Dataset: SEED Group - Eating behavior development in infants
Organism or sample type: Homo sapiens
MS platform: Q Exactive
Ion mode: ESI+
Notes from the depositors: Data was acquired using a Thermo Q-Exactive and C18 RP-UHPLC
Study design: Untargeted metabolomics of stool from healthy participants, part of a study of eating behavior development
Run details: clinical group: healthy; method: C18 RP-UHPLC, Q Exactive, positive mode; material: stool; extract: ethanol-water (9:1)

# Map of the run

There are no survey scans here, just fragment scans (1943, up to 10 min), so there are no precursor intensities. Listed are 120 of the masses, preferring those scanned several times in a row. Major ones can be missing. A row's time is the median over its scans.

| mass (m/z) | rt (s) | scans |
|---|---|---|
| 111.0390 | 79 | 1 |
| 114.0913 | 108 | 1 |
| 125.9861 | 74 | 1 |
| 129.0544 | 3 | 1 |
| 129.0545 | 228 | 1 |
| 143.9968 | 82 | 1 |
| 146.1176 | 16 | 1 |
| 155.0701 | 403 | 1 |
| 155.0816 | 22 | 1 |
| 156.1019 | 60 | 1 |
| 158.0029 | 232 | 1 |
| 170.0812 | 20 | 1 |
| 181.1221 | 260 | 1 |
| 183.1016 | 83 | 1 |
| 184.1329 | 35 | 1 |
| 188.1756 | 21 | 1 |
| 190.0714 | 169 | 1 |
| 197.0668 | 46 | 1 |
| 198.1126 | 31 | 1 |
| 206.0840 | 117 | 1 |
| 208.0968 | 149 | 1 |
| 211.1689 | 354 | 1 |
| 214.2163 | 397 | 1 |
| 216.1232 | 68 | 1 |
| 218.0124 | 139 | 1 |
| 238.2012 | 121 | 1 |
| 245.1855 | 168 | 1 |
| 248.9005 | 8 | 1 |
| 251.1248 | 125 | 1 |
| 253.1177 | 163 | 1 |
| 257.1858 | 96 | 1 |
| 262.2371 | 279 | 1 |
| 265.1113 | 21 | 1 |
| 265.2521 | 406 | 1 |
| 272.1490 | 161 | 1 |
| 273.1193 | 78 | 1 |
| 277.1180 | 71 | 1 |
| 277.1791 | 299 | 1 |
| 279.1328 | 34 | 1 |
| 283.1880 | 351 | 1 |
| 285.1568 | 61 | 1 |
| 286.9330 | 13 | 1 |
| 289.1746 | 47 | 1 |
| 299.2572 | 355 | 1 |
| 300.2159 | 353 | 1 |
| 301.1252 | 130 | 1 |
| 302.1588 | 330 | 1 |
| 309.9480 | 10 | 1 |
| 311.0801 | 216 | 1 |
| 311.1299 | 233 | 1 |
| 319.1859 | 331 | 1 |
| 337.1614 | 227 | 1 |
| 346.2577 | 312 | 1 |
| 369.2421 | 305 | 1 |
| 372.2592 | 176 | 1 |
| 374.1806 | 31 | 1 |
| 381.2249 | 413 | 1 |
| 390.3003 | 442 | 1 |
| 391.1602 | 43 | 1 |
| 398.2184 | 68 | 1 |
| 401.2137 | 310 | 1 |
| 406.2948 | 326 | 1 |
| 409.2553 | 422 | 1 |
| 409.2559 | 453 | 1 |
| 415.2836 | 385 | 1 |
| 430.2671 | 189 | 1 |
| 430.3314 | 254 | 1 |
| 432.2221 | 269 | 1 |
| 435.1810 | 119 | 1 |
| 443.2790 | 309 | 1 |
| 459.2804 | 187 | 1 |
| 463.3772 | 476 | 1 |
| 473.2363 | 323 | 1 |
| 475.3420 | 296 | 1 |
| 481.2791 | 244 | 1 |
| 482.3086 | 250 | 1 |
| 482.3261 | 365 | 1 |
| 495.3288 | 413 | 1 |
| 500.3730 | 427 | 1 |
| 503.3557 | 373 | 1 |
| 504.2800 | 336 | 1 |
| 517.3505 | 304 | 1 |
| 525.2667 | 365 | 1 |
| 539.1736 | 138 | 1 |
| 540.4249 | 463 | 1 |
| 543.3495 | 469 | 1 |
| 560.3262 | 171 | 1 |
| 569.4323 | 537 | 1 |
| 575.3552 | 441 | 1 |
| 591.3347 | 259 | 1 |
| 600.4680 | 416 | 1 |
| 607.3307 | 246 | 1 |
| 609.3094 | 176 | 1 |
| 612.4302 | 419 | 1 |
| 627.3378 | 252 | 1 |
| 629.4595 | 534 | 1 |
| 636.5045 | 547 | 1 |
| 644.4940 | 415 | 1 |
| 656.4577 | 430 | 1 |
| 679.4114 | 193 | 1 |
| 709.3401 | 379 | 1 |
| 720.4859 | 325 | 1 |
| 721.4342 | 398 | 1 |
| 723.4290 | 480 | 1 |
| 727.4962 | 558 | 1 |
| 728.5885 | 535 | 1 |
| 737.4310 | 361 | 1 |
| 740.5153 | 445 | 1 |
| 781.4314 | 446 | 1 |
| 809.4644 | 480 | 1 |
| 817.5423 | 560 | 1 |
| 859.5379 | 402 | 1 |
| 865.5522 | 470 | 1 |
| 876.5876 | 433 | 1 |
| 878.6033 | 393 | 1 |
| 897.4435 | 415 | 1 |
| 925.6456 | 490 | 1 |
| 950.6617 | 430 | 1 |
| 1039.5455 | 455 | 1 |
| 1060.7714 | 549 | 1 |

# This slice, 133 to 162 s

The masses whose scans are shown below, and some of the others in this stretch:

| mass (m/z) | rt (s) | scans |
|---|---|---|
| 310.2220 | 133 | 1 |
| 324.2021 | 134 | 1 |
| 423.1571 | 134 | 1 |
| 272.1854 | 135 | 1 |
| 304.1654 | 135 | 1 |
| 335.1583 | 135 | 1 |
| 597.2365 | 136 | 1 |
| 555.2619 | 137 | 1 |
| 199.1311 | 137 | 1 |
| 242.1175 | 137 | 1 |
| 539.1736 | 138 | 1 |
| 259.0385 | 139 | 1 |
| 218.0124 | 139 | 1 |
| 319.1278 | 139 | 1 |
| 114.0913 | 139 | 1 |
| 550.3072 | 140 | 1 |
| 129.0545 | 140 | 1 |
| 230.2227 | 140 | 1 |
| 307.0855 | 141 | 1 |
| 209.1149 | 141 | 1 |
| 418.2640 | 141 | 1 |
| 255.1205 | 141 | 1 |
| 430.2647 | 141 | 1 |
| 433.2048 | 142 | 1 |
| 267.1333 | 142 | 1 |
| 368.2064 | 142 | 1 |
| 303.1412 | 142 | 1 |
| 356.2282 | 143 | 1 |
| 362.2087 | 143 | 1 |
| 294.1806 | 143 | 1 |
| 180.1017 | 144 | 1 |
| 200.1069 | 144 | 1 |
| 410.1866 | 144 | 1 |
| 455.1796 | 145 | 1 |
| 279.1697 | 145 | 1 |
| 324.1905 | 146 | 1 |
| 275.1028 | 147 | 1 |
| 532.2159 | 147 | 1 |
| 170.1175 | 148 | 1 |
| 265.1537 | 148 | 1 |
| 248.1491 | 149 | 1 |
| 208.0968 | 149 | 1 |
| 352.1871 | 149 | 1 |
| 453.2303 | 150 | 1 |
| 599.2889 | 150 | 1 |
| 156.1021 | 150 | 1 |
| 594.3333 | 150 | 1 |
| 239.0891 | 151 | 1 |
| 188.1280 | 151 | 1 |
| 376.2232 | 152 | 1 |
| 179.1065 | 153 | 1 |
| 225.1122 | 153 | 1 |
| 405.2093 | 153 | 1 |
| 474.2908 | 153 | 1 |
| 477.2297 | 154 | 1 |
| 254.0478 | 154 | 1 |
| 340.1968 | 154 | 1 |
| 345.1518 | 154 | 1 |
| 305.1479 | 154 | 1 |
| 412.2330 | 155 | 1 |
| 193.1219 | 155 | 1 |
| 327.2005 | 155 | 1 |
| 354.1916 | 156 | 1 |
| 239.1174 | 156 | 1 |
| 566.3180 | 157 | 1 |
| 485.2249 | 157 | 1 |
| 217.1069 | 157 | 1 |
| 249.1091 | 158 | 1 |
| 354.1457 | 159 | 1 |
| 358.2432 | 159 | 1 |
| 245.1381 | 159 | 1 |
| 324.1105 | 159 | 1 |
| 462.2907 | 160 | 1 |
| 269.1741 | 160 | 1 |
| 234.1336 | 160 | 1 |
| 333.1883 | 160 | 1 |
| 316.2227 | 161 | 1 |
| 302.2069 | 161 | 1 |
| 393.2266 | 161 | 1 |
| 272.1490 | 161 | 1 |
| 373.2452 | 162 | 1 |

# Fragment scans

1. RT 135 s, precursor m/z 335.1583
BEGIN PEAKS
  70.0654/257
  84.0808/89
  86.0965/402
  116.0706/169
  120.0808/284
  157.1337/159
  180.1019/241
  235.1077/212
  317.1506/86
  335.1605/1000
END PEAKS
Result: Likely formula C17H22N2O5 ([M+H]+, ion C17H23N2O5+). (p = 0.77). Likely class: Carboxylic acids and derivatives.
Fragment ions:
  335.1605: precursor
  317.1506: C17H21N2O4+ (loss of H2O)
  235.1077: C12H15N2O3+ (loss of C5H8O2)
  180.1019: C10H14NO2+ (loss of C7H9NO3)
  157.1337: C8H17N2O+ (loss of C9H6O4)
  120.0808: C8H10N+
  116.0706: C5H10NO2+
  86.0965: C5H12N+
  84.0808: C5H10N+
  70.0654: C4H8N+

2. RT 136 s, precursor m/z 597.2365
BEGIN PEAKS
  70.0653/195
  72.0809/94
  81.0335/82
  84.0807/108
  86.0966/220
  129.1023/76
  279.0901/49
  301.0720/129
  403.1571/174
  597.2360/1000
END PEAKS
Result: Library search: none. No confident formula. Small ions: 129.1023 C6H13N2O+, 86.0966 C5H12N+, 84.0807 C5H10N+, 72.0809 C4H10N+, 70.0653 C4H8N+. Possible markers: 86.0966 (leucine or isoleucine immonium), 84.0807 (lysine or pipecolate immonium), 70.0653 (proline immonium).

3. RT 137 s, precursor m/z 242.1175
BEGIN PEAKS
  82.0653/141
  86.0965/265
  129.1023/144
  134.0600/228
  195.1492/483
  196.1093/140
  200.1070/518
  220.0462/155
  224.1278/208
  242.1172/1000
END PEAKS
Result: Composition C15H16NO2+; not identified further.

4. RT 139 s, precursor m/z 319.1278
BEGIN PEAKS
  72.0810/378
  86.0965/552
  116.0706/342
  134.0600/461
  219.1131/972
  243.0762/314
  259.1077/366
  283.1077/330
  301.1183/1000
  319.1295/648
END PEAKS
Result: Likely formula C16H18N2O5 ([M+H]+, ion C16H19N2O5+). (p = 0.83).
Structure candidates for C16H18N2O5 [M+H]+, most likely first:
  O=C(O)CCC(=O)N1CC2OCC(=O)N(c3ccccc3)C2C1 0.13
  CN1C(=O)C2CC(CN2C(=O)CCC(=O)O)Oc2ccccc21 0.10
  O=C(O)CCC(=O)N1CCC2COC(=O)N2c2ccccc2C1 0.04
  not listed 0.73
Fragment ions:
  319.1295: precursor
  301.1183: C16H17N2O4+ (loss of H2O)
  283.1077: C16H15N2O3+ (loss of 2 H2O)
  259.1077: C14H15N2O3+ (loss of C2H4O2)
  243.0762: C13H11N2O3+ (loss of C3H8O2)
  219.1131: C12H15N2O2+ (loss of C4H4O3)
  134.0600: C8H8NO+ (loss of C8H11NO4)
  116.0706: C5H10NO2+
  86.0965: C5H12N+
  72.0810: C4H10N+

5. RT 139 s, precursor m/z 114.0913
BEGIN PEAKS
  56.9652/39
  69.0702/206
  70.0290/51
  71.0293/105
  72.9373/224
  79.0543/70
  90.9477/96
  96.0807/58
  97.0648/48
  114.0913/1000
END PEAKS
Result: Composition C6H12NO+; not identified further.

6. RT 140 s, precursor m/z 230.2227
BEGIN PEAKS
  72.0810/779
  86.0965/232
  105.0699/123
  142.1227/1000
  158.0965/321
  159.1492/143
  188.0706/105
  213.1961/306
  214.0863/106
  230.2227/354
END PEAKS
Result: Likely formula C12H27N3O ([M+H]+, ion C12H28N3O+). (p = 0.98). Likely class: Carboximidic acids and derivatives.
Fragment ions:
  230.2227: precursor
  213.1961: C12H25N2O+ (loss of NH3)
  159.1492: C8H19N2O+ (loss of C4H9N)
  142.1227: C8H16NO+ (loss of C4H12N2)
  105.0699: C8H9+
  86.0965: C5H12N+ (loss of C7H16N2O)
  72.0810: C4H10N+ (loss of C8H18N2O)

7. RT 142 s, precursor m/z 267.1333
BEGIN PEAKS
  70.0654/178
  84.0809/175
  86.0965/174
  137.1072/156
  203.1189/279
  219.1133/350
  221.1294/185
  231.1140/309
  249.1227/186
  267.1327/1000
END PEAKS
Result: Likely formula C13H18N2O4 ([M+H]+, ion C13H19N2O4+). (p = 0.84).
Structure candidates for C13H18N2O4 [M+H]+, most likely first:
  2-(4-aminobutanoylamino)-3-(4-hydroxyphenyl)propanoic acid, NCCCC(=O)NC(Cc1ccc(O)cc1)C(=O)O 0.08
  H-Thr-Phe-OH, CC(O)C(N)C(=O)NC(Cc1ccccc1)C(=O)O 0.04
  not listed 0.88
Fragment ions:
  267.1327: precursor
  249.1227: C13H17N2O3+ (loss of H2O)
  231.1140: C13H15N2O2+ (loss of 2 H2O)
  221.1294: C12H17N2O2+ (loss of CH2O2)
  219.1133: C12H15N2O2+ (loss of CH4O2)
  203.1189: C12H15N2O+ (loss of CH2O2 + H2O)
  137.1072: C8H13N2+ (loss of C5H6O4)
  86.0965: C5H12N+ (loss of C8H7NO4)
  84.0809: C5H10N+ (loss of C8H9NO4)
  70.0654: C4H8N+ (loss of C9H11NO4)

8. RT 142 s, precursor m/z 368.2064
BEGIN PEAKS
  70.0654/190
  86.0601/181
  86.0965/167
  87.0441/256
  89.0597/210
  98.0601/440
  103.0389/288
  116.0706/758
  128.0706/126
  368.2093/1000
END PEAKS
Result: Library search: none. Candidate ion formulas, none certain: C19H30NO6+, score 0.82. Under C19H30NO6+: assigned ions: 103.0389 C4H7O3+, 89.0597 C4H9O2+, 87.0441 C4H7O2+.

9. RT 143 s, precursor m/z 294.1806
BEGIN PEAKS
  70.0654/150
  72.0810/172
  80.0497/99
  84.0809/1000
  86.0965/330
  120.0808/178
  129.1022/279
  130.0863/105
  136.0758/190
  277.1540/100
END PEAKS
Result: Ion formula probably C15H24N3O3+. (p = 0.76).
Fragment ions:
  277.1540: C15H21N2O3+ (loss of NH3)
  136.0758: C8H10NO+ (loss of C7H14N2O2)
  130.0863: C6H12NO2+ (loss of C9H12N2O)
  129.1022: C6H13N2O+ (loss of C9H11NO2)
  120.0808: C8H10N+ (loss of C7H14N2O3)
  86.0965: C5H12N+
  84.0809: C5H10N+
  80.0497: C5H6N+
  72.0810: C4H10N+
  70.0654: C4H8N+

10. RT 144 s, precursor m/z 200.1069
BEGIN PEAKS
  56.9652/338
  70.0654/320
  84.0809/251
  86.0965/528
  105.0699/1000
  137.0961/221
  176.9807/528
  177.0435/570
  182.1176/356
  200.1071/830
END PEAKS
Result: Ion formula probably C13H14NO+.

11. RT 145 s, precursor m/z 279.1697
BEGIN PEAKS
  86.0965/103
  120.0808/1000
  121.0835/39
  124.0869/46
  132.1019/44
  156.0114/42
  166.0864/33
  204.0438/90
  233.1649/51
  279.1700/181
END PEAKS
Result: Level 2: H-Phe-Leu-OH | C15H22N2O3 | [M+H]+ | CC(C)CC(NC(=O)C(N)Cc1ccccc1)C(=O)O The spectrum does not separate it from Phenylalanylisoleucine (CCC(C)C(NC(=O)C(N)Cc1ccccc1)C(=O)O). Compound class: Organic acids and derivatives > Carboxylic acids and derivatives.
Fragment ions:
  279.1700: precursor
  233.1649: C14H21N2O+ (loss of CH2O2)
  132.1019: C6H14NO2+ (loss of C9H9NO)
  120.0808: C8H10N+ (loss of C7H13NO3)
  86.0965: C5H12N+ (loss of C10H11NO3)

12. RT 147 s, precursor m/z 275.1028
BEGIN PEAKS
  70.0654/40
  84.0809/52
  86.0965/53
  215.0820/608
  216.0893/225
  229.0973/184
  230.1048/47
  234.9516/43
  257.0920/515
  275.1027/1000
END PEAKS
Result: Composition C14H15N2O4+; not identified further. (p = 0.95).
Fragment ions:
  275.1027: precursor
  257.0920: C14H13N2O3+ (loss of H2O)
  229.0973: C13H13N2O2+ (loss of CH2O2)
  216.0893: C12H12N2O2+•
  215.0820: C12H11N2O2+ (loss of C2H4O2)
  84.0809: C5H10N+ (loss of C9H5NO4)
  70.0654: C4H8N+

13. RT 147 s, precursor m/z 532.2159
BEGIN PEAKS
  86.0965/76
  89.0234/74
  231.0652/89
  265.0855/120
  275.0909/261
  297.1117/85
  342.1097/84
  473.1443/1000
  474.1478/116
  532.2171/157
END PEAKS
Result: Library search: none. Candidate ion formulas, none certain: C27H34NO10+, score 0.35. Precursor loses C3H9N to 473.1443. Small ions: 89.0234 C3H5O3+, 86.0965 C5H12N+.

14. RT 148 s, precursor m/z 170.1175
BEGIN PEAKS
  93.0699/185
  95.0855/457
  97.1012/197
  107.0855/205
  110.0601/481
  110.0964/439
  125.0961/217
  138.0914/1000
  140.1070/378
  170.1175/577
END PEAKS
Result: Composition C9H16NO2+; not identified further. (p = 1.00).
Fragment ions:
  170.1175: precursor
  140.1070: C8H14NO+ (loss of CH2O)
  138.0914: C8H12NO+ (loss of CH4O)
  125.0961: C8H13O+ (loss of CH3NO)
  110.0964: C7H12N+ (loss of C2H4O2)
  110.0601: C6H8NO+ (loss of C3H8O)
  107.0855: C8H11+ (loss of CH5NO2)
  97.1012: C7H13+ (loss of C2H3NO2)
  95.0855: C7H11+ (loss of C2H5NO2)
  93.0699: C7H9+ (loss of C2H7NO2)

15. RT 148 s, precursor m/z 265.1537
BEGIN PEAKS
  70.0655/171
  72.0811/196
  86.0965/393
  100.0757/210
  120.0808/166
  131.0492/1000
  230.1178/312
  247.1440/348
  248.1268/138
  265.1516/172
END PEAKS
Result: Ion formula probably C14H21N2O3+. (p = 0.83).
Fragment ions:
  265.1516: precursor
  248.1268: C14H18NO3+ (loss of NH3)
  247.1440: C14H19N2O2+ (loss of H2O)
  230.1178: C14H16NO2+ (loss of H2O + NH3)
  131.0492: C9H7O+ (loss of C5H14N2O2)
  120.0808: C8H10N+ (loss of C6H11NO3)
  100.0757: C5H10NO+ (loss of C9H11NO2)
  86.0965: C5H12N+ (loss of C9H9NO3)
  72.0811: C4H10N+ (loss of C10H11NO3)
  70.0655: C4H8N+ (loss of C10H13NO3)

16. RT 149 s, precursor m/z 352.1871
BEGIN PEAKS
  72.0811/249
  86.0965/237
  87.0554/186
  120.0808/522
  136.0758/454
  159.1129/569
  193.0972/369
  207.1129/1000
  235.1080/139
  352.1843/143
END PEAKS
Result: Likely formula C17H25N3O5 ([M+H]+, ion C17H26N3O5+). (p = 0.96).
Fragment ions:
  352.1843: precursor
  235.1080: C12H15N2O3+ (loss of C5H11NO2)
  207.1129: C11H15N2O2+ (loss of C6H11NO3)
  193.0972: C10H13N2O2+ (loss of C7H13NO3)
  159.1129: C7H15N2O2+ (loss of C10H11NO3)
  136.0758: C8H10NO+
  120.0808: C8H10N+
  87.0554: C3H7N2O+
  86.0965: C5H12N+
  72.0811: C4H10N+

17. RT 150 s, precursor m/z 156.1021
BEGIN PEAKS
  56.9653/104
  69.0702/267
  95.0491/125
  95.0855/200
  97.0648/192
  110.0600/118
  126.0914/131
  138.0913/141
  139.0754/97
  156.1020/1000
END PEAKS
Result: Composition C8H14NO2+; not identified further. (p = 0.99).
Fragment ions:
  156.1020: precursor
  139.0754: C8H11O2+ (loss of NH3)
  138.0913: C8H12NO+ (loss of H2O)
  126.0914: C7H12NO+ (loss of CH2O)
  110.0600: C6H8NO+ (loss of C2H6O)
  97.0648: C6H9O+ (loss of C2H5NO)
  95.0855: C7H11+ (loss of CH3NO2)
  95.0491: C6H7O+ (loss of C2H7NO)
  69.0702: C5H9+ (loss of C3H5NO2)

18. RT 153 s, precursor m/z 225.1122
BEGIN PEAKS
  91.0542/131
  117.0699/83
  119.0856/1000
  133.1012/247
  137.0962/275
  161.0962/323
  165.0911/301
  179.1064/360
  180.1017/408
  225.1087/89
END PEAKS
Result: Composition C12H17O4+; not identified further. (p = 1.00).
Fragment ions:
  179.1064: C11H15O2+ (loss of CH2O2)
  165.0911: C10H13O2+ (loss of C2H4O2)
  161.0962: C11H13O+ (loss of CH2O2 + H2O)
  137.0962: C9H13O+ (loss of C3H4O3)
  133.1012: C10H13+ (loss of C2H4O4)
  119.0856: C9H11+ (loss of C3H6O4)
  117.0699: C9H9+ (loss of C3H8O4)
  91.0542: C7H7+ (loss of C5H10O4)

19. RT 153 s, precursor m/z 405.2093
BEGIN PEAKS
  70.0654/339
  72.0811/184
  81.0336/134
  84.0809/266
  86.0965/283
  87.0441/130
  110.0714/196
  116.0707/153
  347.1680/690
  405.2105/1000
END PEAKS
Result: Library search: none. No confident formula. Small ions: 116.0707 C5H10NO2+, 87.0441 C4H7O2+, 86.0965 C5H12N+, 84.0809 C5H10N+, 81.0336 C5H5O+, 72.0811 C4H10N+, 70.0654 C4H8N+. Possible markers: 86.0965 (leucine or isoleucine immonium), 84.0809 (lysine or pipecolate immonium), 70.0654 (proline immonium).

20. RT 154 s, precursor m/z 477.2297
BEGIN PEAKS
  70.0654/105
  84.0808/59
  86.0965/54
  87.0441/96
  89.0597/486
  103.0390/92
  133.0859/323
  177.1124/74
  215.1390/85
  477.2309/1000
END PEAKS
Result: Ion formula probably C21H34N4NaO7+. This ion alone may not settle the call. (p = 0.86).
Fragment ions:
  477.2309: precursor
  215.1390: C10H19N2O3+
  177.1124: C8H17O4+
  133.0859: C6H13O3+
  103.0390: C4H7O3+
  89.0597: C4H9O2+
  87.0441: C4H7O2+
  86.0965: C5H12N+
  84.0808: C5H10N+
  70.0654: C4H8N+

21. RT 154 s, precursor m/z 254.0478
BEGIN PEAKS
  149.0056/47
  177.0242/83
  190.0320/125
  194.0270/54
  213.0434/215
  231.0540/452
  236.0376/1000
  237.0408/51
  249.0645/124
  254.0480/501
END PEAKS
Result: Composition C11H12NO4S+; not identified further. (p = 0.97).
Fragment ions:
  254.0480: precursor
  236.0376: C11H10NO3S+ (loss of H2O)
  194.0270: C9H8NO2S+ (loss of C2H4O2)
  190.0320: C10H8NOS+ (loss of CH2O2 + H2O)
  149.0056: C8H5OS+ (loss of C3H7NO3)

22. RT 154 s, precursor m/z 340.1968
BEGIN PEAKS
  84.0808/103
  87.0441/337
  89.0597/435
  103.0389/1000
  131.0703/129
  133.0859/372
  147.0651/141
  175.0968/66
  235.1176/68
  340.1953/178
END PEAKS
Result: [M+NH4]+ of C14H26O8; best candidate, uncertain: 1,4,7,10,13,16,19-heptaoxacyclohenicosan-2-one, O=C1COCCOCCOCCOCCOCCOCCO1. (p = 0.63).
Structure candidates for C14H26O8 [M+NH4]+, most likely first:
  1,4,7,10,13,16,19-heptaoxacyclohenicosan-2-one, O=C1COCCOCCOCCOCCOCCOCCO1 0.63
  not listed 0.37
Fragment ions:
  340.1953: precursor
  235.1176: C10H19O6+ (loss of C4H11NO2)
  175.0968: C8H15O4+ (loss of C6H15NO4)
  147.0651: C6H11O4+ (loss of C8H19NO4)
  133.0859: C6H13O3+
  131.0703: C6H11O3+
  103.0389: C4H7O3+
  89.0597: C4H9O2+
  87.0441: C4H7O2+

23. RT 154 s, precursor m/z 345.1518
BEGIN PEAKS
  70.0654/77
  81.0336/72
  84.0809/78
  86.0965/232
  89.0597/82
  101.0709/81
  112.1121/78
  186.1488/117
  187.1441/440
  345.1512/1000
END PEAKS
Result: Elutes with scan 22, and the two masses fit one molecule, C14H26O8, as [M+NH4]+ there and [M+Na]+ here. Without that clue: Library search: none. Candidate ion formulas, none certain: C12H21N6O6+, score 0.13. Small ions: 112.1121 C7H14N+, 101.0709 C4H9N2O+, 89.0597 C4H9O2+, 86.0965 C5H12N+, 84.0809 C5H10N+, 81.0336 C5H5O+, 70.0654 C4H8N+. Possible markers: 89.0597 (polyethylene glycol unit), 86.0965 (leucine or isoleucine immonium), 84.0809 (lysine or pipecolate immonium).

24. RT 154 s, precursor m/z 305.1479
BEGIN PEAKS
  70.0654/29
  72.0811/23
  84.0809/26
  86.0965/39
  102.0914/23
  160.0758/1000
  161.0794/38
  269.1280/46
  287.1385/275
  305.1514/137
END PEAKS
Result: Likely formula C16H20N2O4 ([M+H]+, ion C16H21N2O4+). (p = 0.98). Likely class: Indoles and derivatives.
Structure candidates for C16H20N2O4 [M+H]+, most likely first:
  O=C(O)CCCCC(=O)NCCc1c[nH]c2ccc(O)cc12 (in silico) 0.20
  not listed 0.80
Fragment ions:
  305.1514: precursor
  287.1385: C16H19N2O3+ (loss of H2O)
  269.1280: C16H17N2O2+ (loss of 2 H2O)
  160.0758: C10H10NO+ (loss of C6H11NO3)

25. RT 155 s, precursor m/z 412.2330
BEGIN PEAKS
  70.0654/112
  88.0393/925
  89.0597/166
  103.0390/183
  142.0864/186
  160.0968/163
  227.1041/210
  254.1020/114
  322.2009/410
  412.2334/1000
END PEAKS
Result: Composition C21H34NO7+; not identified further. (p = 0.91).
Fragment ions:
  412.2334: precursor
  322.2009: C18H28NO4+ (loss of C3H6O3)
  254.1020: C12H16NO5+ (loss of C9H18O2)
  160.0968: C7H14NO3+
  142.0864: C7H12NO2+
  103.0390: C4H7O3+
  89.0597: C4H9O2+
  88.0393: C3H6NO2+
  70.0654: C4H8N+

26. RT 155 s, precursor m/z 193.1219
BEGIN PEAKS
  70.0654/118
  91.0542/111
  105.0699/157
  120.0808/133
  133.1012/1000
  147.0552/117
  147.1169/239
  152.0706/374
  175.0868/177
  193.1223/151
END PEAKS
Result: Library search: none. No confident formula. Precursor loses CH2O2 to 147.1169, C2H4O2 to 133.1012. Small ions: 147.1169 C11H15+, 133.1012 C10H13+, 120.0808 C8H10N+, 105.0699 C8H9+, 91.0542 C7H7+, 70.0654 C4H8N+.

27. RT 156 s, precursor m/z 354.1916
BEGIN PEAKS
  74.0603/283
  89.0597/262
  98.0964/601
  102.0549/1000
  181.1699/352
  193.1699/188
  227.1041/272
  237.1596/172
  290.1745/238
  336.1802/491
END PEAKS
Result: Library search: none. No confident formula. Precursor loses H2O to 336.1802, CH2O2 + H2O to 290.1745. Small ions: 102.0549 C4H8NO2+, 98.0964 C6H12N+, 89.0597 C4H9O2+, 74.0603 C3H8NO+. Possible markers: 89.0597 (polyethylene glycol unit).

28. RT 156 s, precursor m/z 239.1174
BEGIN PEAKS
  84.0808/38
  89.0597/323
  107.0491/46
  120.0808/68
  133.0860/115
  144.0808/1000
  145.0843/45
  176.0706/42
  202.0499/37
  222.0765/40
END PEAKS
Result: Ion formula probably C15H15N2O+. (p = 0.62).
Structure candidates for C15H14N2O [M+H]+, most likely first:
  O=c1ccccn1CCc1c[nH]c2ccccc12 (in silico) 0.11
  1-[2-(1H-indol-3-yl)ethyl]pyrrole-2-carbaldehyde, O=Cc1cccn1CCc1c[nH]c2ccccc12 0.05
  not listed 0.84
Fragment ions:
  144.0808: C10H10N+ (loss of C5H5NO)
  120.0808: C8H10N+ (loss of C7H5NO)
  107.0491: C7H7O+ (loss of C8H8N2)

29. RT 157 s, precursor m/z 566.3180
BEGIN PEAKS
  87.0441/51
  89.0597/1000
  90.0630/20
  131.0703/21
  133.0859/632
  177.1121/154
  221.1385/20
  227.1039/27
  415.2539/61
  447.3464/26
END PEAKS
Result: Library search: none. Candidate ion formulas, none certain: C26H48NO12+, score 0.58; C25H49N3O9P+, score 0.08. The first would be C26H44O12 as [M+NH4]+. Under C26H48NO12+: assigned ions: 415.2539 C18H39O10+, 177.1121 C8H17O4+, 133.0859 C6H13O3+, 89.0597 C4H9O2+, 87.0441 C4H7O2+.

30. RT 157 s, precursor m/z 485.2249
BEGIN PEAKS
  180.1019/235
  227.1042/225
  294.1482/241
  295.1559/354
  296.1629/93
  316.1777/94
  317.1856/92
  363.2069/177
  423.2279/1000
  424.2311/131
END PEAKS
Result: Ion formula probably C26H33N2O7+. (p = 0.50).
Fragment ions:
  423.2279: C25H31N2O4+ (loss of CH2O3)
  363.2069: C23H27N2O2+ (loss of C3H6O5)
  317.1856: C18H25N2O3+ (loss of C8H8O4)
  296.1629: C19H22NO2+ (loss of C7H11NO5)
  295.1559: C19H21NO2+•
  294.1482: C19H20NO2+ (loss of C7H13NO5)
  180.1019: C10H14NO2+

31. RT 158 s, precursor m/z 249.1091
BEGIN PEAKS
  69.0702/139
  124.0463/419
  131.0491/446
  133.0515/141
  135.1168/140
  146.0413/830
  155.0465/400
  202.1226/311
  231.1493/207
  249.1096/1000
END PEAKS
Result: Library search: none. No confident formula. Small ions: 135.1168 C10H15+, 69.0702 C5H9+.

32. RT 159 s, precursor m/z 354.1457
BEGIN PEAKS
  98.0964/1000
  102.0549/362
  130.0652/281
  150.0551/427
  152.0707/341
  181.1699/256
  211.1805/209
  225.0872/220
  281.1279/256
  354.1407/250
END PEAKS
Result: Ion formula probably C19H20N3O4+. (p = 0.58).
Structure candidates for C19H19N3O4 [M+H]+, most likely first:
  Cc1ncc(CO)c(C2NC(C(=O)O)Cc3c2[nH]c2ccccc32)c1O 0.44
  not listed 0.56
Fragment ions:
  354.1407: precursor
  281.1279: C17H17N2O2+ (loss of C2H3NO2)
  225.0872: C10H13N2O4+ (loss of C9H7N)
  152.0707: C8H10NO2+
  150.0551: C8H8NO2+
  130.0652: C9H8N+
  102.0549: C4H8NO2+
  98.0964: C6H12N+

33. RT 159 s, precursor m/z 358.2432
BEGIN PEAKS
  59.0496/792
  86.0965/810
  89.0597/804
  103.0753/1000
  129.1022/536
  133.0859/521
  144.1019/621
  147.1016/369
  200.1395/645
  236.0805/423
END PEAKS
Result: Composition C15H36NO8+; not identified further. (p = 0.95). Likely class: Organooxygen compounds. A better scan would help confirm this.
Fragment ions:
  147.1016: C7H15O3+
  133.0859: C6H13O3+
  103.0753: C5H11O2+
  89.0597: C4H9O2+
  59.0496: C3H7O+

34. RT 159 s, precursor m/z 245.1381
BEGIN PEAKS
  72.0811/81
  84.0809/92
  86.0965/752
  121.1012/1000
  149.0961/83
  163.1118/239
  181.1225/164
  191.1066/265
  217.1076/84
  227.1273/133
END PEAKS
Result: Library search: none. No confident formula. Precursor loses H2O to 227.1273, 3 H2O to 191.1066, CH2O2 + H2O to 181.1225. Small ions: 86.0965 C5H12N+, 84.0809 C5H10N+, 72.0811 C4H10N+. Possible markers: 86.0965 (leucine or isoleucine immonium).

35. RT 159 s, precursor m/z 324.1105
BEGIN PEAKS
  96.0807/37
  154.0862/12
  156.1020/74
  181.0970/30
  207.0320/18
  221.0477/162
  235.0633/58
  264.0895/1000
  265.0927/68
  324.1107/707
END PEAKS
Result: Ion formula probably C15H19ClN3O3+. A better scan would help confirm this. (p = 0.60).
Fragment ions:
  324.1107: precursor
  264.0895: C13H15ClN3O+ (loss of C2H4O2)
  235.0633: C12H12ClN2O+ (loss of C3H7NO2)
  221.0477: C11H10ClN2O+ (loss of C4H9NO2)
  156.1020: C8H14NO2+ (loss of C7H5ClN2O)

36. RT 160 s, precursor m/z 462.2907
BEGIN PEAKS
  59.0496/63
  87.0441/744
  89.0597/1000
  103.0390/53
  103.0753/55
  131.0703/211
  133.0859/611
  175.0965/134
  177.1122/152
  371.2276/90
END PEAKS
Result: [M+NH4]+ of C19H40O11; a weak lead is OCCOCCOCCOCCOCCOCCOCCOCCOCCOCO or something close to it. (p = 0.51).
Fragment ions:
  371.2276: C16H35O9+ (loss of C3H9NO2)
  177.1122: C8H17O4+
  175.0965: C8H15O4+
  133.0859: C6H13O3+
  131.0703: C6H11O3+
  103.0753: C5H11O2+
  103.0390: C4H7O3+
  89.0597: C4H9O2+
  87.0441: C4H7O2+
  59.0496: C3H7O+

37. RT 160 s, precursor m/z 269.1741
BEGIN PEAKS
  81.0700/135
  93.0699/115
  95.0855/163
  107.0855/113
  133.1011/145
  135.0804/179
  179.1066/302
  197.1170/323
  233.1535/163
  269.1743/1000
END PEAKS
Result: Composition C15H25O4+; not identified further. (p = 1.00).
Fragment ions:
  269.1743: precursor
  233.1535: C15H21O2+ (loss of 2 H2O)
  197.1170: C11H17O3+ (loss of C4H8O)
  179.1066: C11H15O2+ (loss of C4H10O2)
  135.0804: C9H11O+ (loss of C6H14O3)
  133.1011: C10H13+ (loss of C5H12O4)
  107.0855: C8H11+ (loss of C7H14O4)
  95.0855: C7H11+ (loss of C8H14O4)
  93.0699: C7H9+ (loss of C8H16O4)
  81.0700: C6H9+ (loss of C9H16O4)

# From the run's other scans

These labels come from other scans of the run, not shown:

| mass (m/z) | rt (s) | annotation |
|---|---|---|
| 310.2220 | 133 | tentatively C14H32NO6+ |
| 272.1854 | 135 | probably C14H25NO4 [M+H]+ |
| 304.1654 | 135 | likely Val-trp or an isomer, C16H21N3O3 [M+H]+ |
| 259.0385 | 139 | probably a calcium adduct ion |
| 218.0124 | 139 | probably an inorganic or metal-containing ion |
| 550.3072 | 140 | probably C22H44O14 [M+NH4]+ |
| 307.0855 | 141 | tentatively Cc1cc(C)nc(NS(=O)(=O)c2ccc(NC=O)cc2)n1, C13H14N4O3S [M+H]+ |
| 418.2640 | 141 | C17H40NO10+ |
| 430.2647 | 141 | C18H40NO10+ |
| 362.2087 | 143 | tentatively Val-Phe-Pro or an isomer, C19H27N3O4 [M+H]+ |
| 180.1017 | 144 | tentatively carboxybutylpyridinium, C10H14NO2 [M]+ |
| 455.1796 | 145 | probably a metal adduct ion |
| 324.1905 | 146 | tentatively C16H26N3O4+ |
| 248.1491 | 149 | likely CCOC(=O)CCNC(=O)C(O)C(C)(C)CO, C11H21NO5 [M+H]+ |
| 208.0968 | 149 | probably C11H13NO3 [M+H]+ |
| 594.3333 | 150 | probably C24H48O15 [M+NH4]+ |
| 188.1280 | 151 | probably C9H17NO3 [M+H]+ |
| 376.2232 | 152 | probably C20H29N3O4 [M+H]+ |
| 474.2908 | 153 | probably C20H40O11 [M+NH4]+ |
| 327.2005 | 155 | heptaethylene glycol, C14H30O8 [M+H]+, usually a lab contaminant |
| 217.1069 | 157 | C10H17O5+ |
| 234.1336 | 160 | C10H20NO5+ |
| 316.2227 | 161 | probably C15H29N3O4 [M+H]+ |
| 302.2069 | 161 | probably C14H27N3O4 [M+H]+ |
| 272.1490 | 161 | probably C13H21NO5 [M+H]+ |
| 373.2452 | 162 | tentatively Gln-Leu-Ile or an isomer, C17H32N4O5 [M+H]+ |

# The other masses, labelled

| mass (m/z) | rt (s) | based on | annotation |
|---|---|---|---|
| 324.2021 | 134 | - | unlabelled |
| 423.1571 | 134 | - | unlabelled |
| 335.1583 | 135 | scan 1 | probably C17H22N2O5 [M+H]+ |
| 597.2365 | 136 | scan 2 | unlabelled |
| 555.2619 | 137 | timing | probably [M+Na]+ of the molecule that gives 550.3072 (C22H44O14) |
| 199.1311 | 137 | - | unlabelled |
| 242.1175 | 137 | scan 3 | probably C15H16NO2+ |
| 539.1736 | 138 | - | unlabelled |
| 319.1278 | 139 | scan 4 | probably C16H18N2O5 [M+H]+ |
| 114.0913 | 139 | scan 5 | probably C6H12NO+ |
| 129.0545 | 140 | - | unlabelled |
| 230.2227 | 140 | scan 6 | probably C12H27N3O [M+H]+ |
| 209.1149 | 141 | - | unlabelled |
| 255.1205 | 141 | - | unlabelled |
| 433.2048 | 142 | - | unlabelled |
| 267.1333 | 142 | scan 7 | probably C13H18N2O4 [M+H]+ |
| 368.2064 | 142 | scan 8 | unlabelled |
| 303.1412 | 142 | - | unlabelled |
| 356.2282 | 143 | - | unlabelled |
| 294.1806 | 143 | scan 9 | tentatively C15H24N3O3+ |
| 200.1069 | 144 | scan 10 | tentatively C13H14NO+ |
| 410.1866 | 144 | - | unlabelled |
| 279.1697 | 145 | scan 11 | putatively H-Phe-Leu-OH or an isomer, C15H22N2O3 [M+H]+ |
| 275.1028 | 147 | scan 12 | C14H15N2O4+ |
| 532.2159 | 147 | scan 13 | unlabelled |
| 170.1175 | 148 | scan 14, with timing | probably [M+H-H2O]+ of the molecule that gives 188.1280 (C9H17NO3) |
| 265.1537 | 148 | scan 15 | tentatively C14H21N2O3+ |
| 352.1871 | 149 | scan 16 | probably C17H25N3O5 [M+H]+ |
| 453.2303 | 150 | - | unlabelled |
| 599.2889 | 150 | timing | probably [M+Na]+ of the molecule that gives 594.3333 (C24H48O15) |
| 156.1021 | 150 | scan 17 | C8H14NO2+ |
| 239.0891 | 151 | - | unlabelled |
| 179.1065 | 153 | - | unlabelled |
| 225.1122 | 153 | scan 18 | C12H17O4+ |
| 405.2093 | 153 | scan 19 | unlabelled |
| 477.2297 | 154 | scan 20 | tentatively C21H34N4NaO7+ |
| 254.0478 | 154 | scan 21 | C11H12NO4S+ |
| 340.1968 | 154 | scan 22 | tentatively 1,4,7,10,13,16,19-heptaoxacyclohenicosan-2-one, C14H26O8 [M+NH4]+, usually a lab contaminant |
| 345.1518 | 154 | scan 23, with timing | probably [M+Na]+ of the molecule that gives 340.1968 (C14H26O8), usually a lab contaminant |
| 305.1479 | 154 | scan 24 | probably C16H20N2O4 [M+H]+ |
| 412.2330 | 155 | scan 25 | C21H34NO7+ |
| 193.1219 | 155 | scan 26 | unlabelled |
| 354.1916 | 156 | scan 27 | unlabelled |
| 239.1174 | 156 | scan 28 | tentatively C15H15N2O+ |
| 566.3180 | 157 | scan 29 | unlabelled |
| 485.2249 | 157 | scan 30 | tentatively C26H33N2O7+ |
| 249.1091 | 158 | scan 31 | unlabelled |
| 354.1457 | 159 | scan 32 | tentatively C19H20N3O4+ |
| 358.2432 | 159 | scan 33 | probably C15H36NO8+ |
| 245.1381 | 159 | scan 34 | unlabelled |
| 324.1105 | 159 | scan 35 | tentatively C15H19ClN3O3+ |
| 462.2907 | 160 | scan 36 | tentatively OCCOCCOCCOCCOCCOCCOCCOCCOCCOCO or an isomer, C19H40O11 [M+NH4]+, usually a lab contaminant |
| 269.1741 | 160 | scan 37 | C15H25O4+ |
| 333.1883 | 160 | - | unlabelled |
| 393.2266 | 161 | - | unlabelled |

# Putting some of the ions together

- At 140 s, 2 masses probably come from one molecule, C22H44O14: 550.3072 [M+NH4]+ and 555.2619 [M+Na]+.
- At 150 s, 2 masses probably come from one molecule, C24H48O15: 594.3333 [M+NH4]+ and 599.2889 [M+Na]+.
- At 151 s, 2 masses probably come from one molecule, C9H17NO3: 188.1280 [M+H]+ and 170.1175 [M+H-H2O]+.
- At 154 s, 2 masses probably come from one molecule, tentatively 1,4,7,10,13,16,19-heptaoxacyclohenicosan-2-one (C14H26O8), usually a lab contaminant: 340.1968 [M+NH4]+ and 345.1518 [M+Na]+.